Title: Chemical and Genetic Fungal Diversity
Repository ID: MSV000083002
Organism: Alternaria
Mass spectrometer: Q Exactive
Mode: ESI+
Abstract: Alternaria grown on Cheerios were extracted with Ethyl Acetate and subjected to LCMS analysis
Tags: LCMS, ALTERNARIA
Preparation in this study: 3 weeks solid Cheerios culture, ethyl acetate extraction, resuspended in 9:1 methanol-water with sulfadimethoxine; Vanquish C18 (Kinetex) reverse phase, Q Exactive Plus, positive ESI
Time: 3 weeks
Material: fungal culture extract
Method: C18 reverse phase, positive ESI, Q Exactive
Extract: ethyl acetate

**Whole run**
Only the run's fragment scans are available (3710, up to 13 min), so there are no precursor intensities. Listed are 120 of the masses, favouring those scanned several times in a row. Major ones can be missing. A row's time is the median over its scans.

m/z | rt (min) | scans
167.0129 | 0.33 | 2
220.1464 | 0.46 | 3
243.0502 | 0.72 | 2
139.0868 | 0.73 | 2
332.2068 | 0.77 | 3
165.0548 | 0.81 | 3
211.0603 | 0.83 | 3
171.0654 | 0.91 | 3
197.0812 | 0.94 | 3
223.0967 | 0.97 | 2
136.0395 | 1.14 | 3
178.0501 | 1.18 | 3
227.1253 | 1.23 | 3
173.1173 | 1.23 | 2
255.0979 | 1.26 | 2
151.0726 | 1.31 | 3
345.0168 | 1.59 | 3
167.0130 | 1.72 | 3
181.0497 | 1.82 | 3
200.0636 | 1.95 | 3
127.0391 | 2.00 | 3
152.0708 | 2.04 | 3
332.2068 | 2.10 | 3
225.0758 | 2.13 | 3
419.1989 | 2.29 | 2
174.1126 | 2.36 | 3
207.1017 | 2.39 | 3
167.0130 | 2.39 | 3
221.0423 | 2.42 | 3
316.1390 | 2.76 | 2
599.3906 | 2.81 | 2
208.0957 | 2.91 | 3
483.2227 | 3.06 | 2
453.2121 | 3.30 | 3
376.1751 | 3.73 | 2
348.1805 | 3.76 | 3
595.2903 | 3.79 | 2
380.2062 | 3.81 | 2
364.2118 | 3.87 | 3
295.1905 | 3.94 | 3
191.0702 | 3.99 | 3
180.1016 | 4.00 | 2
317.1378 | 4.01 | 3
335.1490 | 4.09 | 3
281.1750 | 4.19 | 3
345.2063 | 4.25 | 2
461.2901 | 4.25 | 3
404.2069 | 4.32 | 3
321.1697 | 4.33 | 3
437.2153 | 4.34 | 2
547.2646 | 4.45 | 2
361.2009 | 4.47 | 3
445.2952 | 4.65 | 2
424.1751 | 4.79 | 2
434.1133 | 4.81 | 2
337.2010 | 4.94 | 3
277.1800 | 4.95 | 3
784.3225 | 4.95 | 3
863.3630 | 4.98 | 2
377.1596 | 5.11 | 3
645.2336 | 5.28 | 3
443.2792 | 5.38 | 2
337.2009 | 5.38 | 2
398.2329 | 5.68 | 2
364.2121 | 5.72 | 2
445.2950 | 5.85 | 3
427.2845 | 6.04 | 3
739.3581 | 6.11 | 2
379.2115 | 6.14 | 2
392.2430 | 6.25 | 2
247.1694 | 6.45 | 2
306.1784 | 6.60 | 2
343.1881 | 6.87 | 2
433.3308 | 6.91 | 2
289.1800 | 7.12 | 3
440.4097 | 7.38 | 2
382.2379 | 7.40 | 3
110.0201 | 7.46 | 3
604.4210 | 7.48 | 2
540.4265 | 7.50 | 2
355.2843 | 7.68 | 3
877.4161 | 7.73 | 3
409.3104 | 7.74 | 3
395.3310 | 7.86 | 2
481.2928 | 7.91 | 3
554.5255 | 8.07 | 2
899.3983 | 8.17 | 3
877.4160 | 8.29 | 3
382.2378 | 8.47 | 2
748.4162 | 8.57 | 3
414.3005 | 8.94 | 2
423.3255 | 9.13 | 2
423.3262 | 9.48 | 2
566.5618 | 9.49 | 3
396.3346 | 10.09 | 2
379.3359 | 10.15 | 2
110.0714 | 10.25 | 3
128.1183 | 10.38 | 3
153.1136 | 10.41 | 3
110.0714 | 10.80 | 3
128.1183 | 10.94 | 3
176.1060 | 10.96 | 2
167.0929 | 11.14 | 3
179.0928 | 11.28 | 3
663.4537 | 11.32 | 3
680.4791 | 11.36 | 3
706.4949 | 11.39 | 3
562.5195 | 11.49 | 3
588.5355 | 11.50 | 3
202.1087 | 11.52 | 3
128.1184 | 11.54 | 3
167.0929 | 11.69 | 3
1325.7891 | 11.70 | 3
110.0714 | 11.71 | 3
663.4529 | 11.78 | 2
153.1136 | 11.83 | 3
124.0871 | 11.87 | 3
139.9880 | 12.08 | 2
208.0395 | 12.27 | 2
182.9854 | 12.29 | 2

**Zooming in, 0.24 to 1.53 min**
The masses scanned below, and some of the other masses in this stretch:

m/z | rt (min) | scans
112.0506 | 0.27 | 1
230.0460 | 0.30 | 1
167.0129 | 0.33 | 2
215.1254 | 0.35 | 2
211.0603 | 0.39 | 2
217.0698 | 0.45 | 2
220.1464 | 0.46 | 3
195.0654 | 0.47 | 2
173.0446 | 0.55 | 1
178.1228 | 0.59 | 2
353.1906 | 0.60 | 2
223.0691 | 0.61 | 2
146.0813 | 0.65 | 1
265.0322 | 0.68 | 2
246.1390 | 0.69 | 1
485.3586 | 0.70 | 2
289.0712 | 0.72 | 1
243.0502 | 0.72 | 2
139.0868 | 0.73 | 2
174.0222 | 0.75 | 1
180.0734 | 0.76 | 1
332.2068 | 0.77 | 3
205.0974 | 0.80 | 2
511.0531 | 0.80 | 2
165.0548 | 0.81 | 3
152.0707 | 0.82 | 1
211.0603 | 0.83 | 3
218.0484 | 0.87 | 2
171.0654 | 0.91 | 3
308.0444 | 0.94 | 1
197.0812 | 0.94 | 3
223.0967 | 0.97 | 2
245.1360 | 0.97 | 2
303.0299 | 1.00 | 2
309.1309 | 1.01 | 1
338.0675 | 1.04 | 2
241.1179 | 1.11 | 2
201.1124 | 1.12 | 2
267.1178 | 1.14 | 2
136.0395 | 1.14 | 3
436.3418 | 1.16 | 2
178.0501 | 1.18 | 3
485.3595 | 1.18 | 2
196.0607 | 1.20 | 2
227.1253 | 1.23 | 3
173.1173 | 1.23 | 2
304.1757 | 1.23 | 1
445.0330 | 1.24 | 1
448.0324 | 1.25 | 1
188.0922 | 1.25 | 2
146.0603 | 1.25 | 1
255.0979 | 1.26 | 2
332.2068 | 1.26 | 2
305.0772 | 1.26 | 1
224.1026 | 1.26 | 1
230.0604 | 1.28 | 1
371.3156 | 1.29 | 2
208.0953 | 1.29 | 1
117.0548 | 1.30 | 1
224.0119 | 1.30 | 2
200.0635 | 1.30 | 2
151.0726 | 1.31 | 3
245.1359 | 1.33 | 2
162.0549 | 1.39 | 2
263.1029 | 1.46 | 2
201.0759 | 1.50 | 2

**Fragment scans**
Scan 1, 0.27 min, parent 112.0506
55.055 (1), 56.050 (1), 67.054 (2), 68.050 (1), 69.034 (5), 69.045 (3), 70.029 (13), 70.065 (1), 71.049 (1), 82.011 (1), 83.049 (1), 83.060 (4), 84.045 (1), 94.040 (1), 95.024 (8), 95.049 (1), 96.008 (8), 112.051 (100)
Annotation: C4H6N3O+; most likely C4H5N3O as [M+H]+. No structure assigned. Class: Diazines.
Structure candidates for C4H5N3O [M+H]+, most likely first:
  Isocytosine, Nc1nc(=O)cc[nH]1 0.36
  Cytosine, N=c1ccnc(O)[nH]1 0.13
  1,3-dihydro-1,3,5-triazepin-2-one, O=C1NC=CN=CN1 0.07
  none of these 0.44
Assigned peaks:
  112.051 C4H6N3O+ (precursor)
  95.024 C4H3N2O+
  94.040 C4H4N3+
  70.029 C3H4NO+
  69.045 C3H5N2+
  56.050 C3H6N+

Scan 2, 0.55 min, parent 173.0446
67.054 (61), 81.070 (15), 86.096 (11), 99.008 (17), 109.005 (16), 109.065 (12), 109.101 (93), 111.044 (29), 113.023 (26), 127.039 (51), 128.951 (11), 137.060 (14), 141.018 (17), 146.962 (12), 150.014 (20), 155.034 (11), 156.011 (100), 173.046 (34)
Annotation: Precursor loses H2O to 155.034, CH4O to 141.018, CH2O2 to 127.039, C2H4O2 to 113.023. Fragments with one fitting formula: 155.034 C7H7O4+, 141.018 C6H5O4+, 127.039 C6H7O3+, 113.023 C5H5O3+, 111.044 C6H7O2+, 99.008 C4H3O3+, 67.054 C5H7+. No confident formula. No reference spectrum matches.

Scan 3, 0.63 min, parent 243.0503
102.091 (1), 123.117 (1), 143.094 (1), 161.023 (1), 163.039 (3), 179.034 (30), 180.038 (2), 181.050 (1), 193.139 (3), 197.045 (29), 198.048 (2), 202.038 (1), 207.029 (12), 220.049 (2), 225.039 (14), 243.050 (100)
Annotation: C10H11O7+; most likely C10H10O7 as [M+H]+. No structure assigned.
Assigned peaks:
  243.050 C10H11O7+ (precursor)
  225.039 C10H9O6+
  207.029 C10H7O5+
  197.045 C9H9O5+
  179.034 C9H7O4+
  163.039 C9H7O3+

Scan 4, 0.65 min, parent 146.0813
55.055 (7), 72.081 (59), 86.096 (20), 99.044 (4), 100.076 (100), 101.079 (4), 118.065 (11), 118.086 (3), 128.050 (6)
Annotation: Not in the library, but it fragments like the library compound (CCCC(NC(C)=O)C(=O)O) offset by -14.0157 = -CH2. Ion C6H12NO3+, neutral C6H11NO3. Treat the relationship as a lead only.
Assigned peaks:
  118.086 C5H12NO2+
  100.076 C5H10NO+
  72.081 C4H10N+
  55.055 C4H7+

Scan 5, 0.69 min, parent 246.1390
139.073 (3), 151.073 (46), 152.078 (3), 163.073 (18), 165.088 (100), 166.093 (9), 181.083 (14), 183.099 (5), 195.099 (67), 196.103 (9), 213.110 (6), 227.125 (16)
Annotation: Best ion formula, uncertain: C8H17N6O3+. What was isolated is the M+1 isotope of that ion.

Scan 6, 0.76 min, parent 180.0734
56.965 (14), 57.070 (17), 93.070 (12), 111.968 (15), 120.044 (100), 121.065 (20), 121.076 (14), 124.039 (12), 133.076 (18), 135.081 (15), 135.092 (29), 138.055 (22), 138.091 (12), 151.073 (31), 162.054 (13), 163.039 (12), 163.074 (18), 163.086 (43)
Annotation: Best ion formula, uncertain: C10H11O3+. What was isolated is the M+1 isotope of that ion.

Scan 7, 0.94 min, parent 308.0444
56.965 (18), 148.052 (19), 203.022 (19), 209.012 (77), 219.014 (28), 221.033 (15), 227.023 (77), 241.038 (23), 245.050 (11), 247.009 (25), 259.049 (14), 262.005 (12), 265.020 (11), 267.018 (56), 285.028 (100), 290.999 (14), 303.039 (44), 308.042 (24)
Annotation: Likely metal adduct ion.

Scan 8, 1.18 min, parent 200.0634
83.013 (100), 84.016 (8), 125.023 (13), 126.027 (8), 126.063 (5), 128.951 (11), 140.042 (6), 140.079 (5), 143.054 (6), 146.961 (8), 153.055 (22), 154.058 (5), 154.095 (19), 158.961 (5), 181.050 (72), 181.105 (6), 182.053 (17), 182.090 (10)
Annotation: C9H11O5+; most likely C9H10O5 as [M+H]+. No structure assigned. What was isolated is the M+1 isotope of that ion.

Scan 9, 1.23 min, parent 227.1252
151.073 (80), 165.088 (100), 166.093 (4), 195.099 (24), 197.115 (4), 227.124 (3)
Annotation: Precursor loses CH4O to 195.099. Tentative formulas, best first: C10H20NaO4+, score 0.08. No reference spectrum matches.

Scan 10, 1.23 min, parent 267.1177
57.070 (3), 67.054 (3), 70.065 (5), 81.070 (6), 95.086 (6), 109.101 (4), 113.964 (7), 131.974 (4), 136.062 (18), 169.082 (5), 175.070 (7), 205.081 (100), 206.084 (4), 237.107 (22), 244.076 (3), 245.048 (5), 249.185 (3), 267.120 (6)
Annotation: C8H16N6NaO3+; most likely C8H16N6O3 as [M+Na]+. No structure assigned. A better scan would help confirm this.
Structure candidates for C8H16N6O3 [M+Na]+, most likely first:
  COCN(COC)c1nc(N)nc(NCO)n1 0.34
  COCNc1nc(NCO)nc(NCOC)n1 0.07
  COCNc1nc(N)nc(N(CO)COC)n1 0.04
  none of these 0.55
Assigned peaks:
  267.120 C8H16N6NaO3+ (precursor)
  237.107 C7H14N6NaO2+
  205.081 C6H10N6NaO+
  136.062 C5H6N5+
  70.065 C4H8N+

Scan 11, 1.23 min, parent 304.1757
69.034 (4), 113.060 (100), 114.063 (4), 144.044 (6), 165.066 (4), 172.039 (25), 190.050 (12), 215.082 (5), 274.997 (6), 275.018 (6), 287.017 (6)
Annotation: [M+NH4]+ of C14H22O6, probably C=C(C)C(=O)OCCOCCOCCOC(=O)C(=C)C. Class: Carboxylic acids and derivatives.
Structure candidates for C14H22O6 [M+NH4]+, most likely first:
  C=C(C)C(=O)OCCOCCOCCOC(=O)C(=C)C 0.70
  none of these 0.30
Assigned peaks:
  113.060 C6H9O2+

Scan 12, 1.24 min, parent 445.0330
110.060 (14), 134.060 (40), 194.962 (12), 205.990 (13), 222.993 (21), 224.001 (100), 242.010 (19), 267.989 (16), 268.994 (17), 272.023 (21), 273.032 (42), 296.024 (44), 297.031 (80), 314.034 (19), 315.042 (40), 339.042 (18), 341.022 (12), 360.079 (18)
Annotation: Fragments with one fitting formula: 110.060 C6H8NO+. No confident formula. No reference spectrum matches.

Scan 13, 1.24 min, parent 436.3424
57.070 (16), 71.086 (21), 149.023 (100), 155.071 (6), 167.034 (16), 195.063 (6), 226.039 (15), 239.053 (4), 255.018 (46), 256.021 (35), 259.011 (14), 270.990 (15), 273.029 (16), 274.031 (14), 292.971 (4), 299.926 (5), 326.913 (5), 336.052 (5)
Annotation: [M+NH4]+ of C26H42O4; a weak lead is Diisononyl phthalate, CC(C)CCCCCCOC(=O)c1ccccc1C(=O)OCCCCCCC(C)C or something close to it. Some main peaks are unassigned, so the spectrum may be mixed.

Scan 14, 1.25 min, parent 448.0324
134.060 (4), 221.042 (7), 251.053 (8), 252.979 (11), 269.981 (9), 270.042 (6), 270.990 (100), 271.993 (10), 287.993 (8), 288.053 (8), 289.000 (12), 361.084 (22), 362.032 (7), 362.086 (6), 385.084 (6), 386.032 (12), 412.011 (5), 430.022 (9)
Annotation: Tentative formulas, best first: C17H17NNaO8P2+, score 0.29. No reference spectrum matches.

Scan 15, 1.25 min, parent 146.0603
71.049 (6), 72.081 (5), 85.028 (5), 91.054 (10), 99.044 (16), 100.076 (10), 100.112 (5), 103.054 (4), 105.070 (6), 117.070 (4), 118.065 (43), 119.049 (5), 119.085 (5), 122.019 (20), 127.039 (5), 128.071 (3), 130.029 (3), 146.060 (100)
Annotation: Composition C9H8NO+; not identified further.

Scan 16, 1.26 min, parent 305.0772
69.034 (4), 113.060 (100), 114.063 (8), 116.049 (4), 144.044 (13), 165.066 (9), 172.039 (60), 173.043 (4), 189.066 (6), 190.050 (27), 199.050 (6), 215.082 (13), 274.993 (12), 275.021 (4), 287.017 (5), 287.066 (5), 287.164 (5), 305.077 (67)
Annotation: C14H13N2O6+; most likely C14H12N2O6 as [M+H]+. No structure assigned.
Assigned peaks:
  305.077 C14H13N2O6+ (precursor)
  287.066 C14H11N2O5+
  215.082 C12H11N2O2+
  199.050 C11H7N2O2+
  190.050 C10H8NO3+
  189.066 C10H9N2O2+
  172.039 C10H6NO2+
  165.066 C8H9N2O2+
  144.044 C9H6NO+
  113.060 C6H9O2+
  69.034 C4H5O+

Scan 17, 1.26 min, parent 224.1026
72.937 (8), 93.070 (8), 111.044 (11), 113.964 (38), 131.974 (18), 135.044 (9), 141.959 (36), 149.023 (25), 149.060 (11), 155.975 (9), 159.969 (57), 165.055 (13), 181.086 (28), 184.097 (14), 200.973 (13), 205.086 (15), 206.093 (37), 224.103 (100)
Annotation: Precursor loses H2O to 206.093. Fragments with one fitting formula: 111.044 C6H7O2+, 93.070 C7H9+. No confident formula. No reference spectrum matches.

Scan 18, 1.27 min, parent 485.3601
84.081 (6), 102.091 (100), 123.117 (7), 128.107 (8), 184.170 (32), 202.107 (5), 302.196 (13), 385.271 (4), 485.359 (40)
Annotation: [M+H]+ of C26H48N2O6, probably CC1(C)CC(OC(=O)CCC(=O)OC2CC(C)(C)N(CCO)C(C)(C)C2)CC(C)(C)N1CCO. Class: Piperidines.
Structure candidates for C26H48N2O6 [M+H]+, most likely first:
  CC1(C)CC(OC(=O)CCC(=O)OC2CC(C)(C)N(CCO)C(C)(C)C2)CC(C)(C)N1CCO 0.72
  CCON1C(C)(C)CC(OC(=O)CCC(=O)OC2CC(C)(C)N(OCC)C(C)(C)C2)CC1(C)C 0.04
  none of these 0.24
Assigned peaks:
  485.359 C26H49N2O6+ (precursor)
  302.196 C15H28NO5+
  202.107 C9H16NO4+
  184.170 C11H22NO+
  128.107 C7H14NO+
  123.117 C9H15+
  102.091 C5H12NO+
  84.081 C5H10N+ tetrahydropyridinium (piperidine type)

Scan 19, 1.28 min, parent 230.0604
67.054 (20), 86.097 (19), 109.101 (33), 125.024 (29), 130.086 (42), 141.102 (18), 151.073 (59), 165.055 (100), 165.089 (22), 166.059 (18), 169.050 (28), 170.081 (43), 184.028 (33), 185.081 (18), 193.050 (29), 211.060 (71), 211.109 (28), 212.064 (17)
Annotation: Fragments with one fitting formula: 170.081 C8H12NO3+, 169.050 C8H9O4+, 130.086 C6H12NO2+, 125.024 C6H5O3+, 67.054 C5H7+. No confident formula. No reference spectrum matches.

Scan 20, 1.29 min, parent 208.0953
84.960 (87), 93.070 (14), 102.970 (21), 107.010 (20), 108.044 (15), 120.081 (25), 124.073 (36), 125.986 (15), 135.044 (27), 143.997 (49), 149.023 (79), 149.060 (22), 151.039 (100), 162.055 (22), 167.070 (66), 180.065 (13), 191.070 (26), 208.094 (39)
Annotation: Best ion formula, uncertain: C9H15NNaO3+. Another ion of the same compound would help confirm this.

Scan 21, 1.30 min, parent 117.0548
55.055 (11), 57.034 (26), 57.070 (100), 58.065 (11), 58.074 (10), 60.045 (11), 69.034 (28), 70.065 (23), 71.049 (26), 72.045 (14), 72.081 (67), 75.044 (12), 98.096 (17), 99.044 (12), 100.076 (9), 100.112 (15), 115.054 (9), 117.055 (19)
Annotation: Precursor loses H2O to 99.044, C2H2O to 75.044, CH2O2 to 71.049, C2H4O2 to 57.034. Fragments with one fitting formula: 99.044 C5H7O2+, 75.044 C3H7O2+, 72.045 C3H6NO+, 71.049 C4H7O+, 69.034 C4H5O+, 60.045 C2H6NO+, 57.070 C4H9+, 57.034 C3H5O+, 55.055 C4H7+. No confident formula. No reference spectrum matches.

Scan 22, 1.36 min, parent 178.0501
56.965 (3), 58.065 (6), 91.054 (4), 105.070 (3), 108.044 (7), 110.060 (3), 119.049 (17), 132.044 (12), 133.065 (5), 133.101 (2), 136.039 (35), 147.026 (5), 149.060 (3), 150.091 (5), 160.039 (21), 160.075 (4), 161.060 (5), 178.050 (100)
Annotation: Composition C9H8NO3+; not identified further.
Assigned peaks:
  178.050 C9H8NO3+ (precursor)
  160.039 C9H6NO2+
  136.039 C7H6NO2+
  132.044 C8H6NO+
  119.049 C8H7O+
  108.044 C6H6NO+
  91.054 C7H7+

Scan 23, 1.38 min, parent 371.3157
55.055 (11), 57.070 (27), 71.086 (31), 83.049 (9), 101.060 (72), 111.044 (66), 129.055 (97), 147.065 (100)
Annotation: [M+H]+ of Di(2-ethylhexyl) adipate (C22H42O4); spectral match. CCCCC(CC)COC(=O)CCCCC(=O)OCC(CC)CCCC A positional isomer or stereoisomer could give the same spectrum. Class: Fatty Acyls.
Assigned peaks:
  147.065 C6H11O4+
  129.055 C6H9O3+
  111.044 C6H7O2+
  101.060 C5H9O2+
  83.049 C5H7O+
  71.086 C5H11+
  57.070 C4H9+
  55.055 C4H7+

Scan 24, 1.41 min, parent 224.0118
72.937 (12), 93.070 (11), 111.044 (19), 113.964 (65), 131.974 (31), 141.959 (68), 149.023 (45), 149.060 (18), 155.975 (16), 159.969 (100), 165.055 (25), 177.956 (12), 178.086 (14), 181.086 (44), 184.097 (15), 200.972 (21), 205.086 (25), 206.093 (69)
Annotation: Reads as iron adduct ion (FeC7H10N3O2+).

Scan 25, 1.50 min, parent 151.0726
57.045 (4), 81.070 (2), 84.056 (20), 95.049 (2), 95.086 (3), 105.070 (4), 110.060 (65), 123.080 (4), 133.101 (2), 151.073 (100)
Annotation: Fragments with one fitting formula: 110.060 C6H8NO+, 84.056 C3H6N3+, 57.045 C2H5N2+. No confident formula. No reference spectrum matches.

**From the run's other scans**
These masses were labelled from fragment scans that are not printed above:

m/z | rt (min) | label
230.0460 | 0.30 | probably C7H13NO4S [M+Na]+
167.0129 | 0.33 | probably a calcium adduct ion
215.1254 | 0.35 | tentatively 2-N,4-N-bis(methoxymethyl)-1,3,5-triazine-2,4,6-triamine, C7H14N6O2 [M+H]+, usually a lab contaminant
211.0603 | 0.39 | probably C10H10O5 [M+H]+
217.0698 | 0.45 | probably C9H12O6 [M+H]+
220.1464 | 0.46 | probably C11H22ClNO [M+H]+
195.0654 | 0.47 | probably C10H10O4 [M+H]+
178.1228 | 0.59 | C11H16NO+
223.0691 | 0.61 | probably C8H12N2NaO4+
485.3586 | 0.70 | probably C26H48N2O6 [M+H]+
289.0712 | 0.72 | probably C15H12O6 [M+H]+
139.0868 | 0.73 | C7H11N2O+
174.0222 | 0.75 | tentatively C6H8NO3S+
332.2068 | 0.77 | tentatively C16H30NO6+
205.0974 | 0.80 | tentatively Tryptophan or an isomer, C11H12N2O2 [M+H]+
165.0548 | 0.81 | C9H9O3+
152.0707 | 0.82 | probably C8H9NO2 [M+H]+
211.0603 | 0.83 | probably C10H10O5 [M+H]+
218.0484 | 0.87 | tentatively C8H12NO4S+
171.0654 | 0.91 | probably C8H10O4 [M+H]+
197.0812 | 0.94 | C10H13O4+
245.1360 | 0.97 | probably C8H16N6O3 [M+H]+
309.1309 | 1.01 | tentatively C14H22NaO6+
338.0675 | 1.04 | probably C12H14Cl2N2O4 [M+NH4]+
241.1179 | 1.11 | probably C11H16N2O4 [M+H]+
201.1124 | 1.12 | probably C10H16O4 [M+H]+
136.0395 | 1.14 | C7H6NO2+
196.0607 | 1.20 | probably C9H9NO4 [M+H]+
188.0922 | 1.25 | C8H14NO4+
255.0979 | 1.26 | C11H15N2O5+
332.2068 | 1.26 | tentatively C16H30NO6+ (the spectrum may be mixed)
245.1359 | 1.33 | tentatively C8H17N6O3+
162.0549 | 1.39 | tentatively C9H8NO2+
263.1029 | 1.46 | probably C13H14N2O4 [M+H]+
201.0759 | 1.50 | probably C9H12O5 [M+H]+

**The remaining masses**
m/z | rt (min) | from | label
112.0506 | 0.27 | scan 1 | probably C4H5N3O [M+H]+
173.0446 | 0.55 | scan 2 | unlabelled
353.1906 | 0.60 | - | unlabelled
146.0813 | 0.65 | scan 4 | C6H12NO3+
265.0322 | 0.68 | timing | probably [M+Na]+ of the molecule that gives 243.0502 (C10H10O7)
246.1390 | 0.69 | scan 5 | perhaps an isotope peak of C8H17N6O3+
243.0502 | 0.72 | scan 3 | probably C10H10O7 [M+H]+
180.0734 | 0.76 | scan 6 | perhaps an isotope peak of C10H11O3+
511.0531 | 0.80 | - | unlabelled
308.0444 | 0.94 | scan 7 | probably a metal adduct ion
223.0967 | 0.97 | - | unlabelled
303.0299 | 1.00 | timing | probably [M+H-H2O]+ of the molecule that gives 338.0675 (C12H14Cl2N2O4)
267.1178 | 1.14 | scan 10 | probably C8H16N6O3 [M+Na]+
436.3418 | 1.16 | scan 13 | tentatively Diisononyl phthalate or an isomer, C26H42O4 [M+NH4]+ (the spectrum may be mixed), usually a lab contaminant
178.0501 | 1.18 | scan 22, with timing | probably [M+H-H2O]+ of the molecule that gives 196.0607 (C9H9NO4)
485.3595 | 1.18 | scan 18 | likely CC1(C)CC(OC(=O)CCC(=O)OC2CC(C)(C)N(CCO)C(C)(C)C2)CC(C)(C)N1CCO, C26H48N2O6 [M+H]+, usually a lab contaminant
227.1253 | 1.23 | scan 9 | unlabelled
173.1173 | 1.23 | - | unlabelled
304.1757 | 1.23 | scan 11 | likely C=C(C)C(=O)OCCOCCOCCOC(=O)C(=C)C, C14H22O6 [M+NH4]+, usually a lab contaminant
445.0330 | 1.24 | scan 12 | unlabelled
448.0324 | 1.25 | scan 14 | unlabelled
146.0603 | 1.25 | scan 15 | probably C9H8NO+
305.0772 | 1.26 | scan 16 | probably C14H12N2O6 [M+H]+
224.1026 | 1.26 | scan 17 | unlabelled
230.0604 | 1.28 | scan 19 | unlabelled
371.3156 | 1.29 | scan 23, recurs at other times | putatively Di(2-ethylhexyl) adipate, C22H42O4 [M+H]+, usually a lab contaminant (perhaps background, or a peak's tail)
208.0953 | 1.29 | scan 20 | tentatively C9H15NNaO3+
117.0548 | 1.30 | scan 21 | unlabelled
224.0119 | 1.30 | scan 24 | probably an iron adduct ion
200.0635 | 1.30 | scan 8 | perhaps an isotope peak of C9H11O5+
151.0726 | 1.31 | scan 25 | unlabelled

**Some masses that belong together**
- At 0.72 min, 2 masses probably come from one molecule, C10H10O7: 243.0502 [M+H]+ and 265.0322 [M+Na]+.
- At 1.04 min, 2 masses probably come from one molecule, C12H14Cl2N2O4: 338.0675 [M+NH4]+ and 303.0299 [M+H-H2O]+.
- At 1.20 min, 2 masses probably come from one molecule, C9H9NO4: 196.0607 [M+H]+ and 178.0501 [M+H-H2O]+.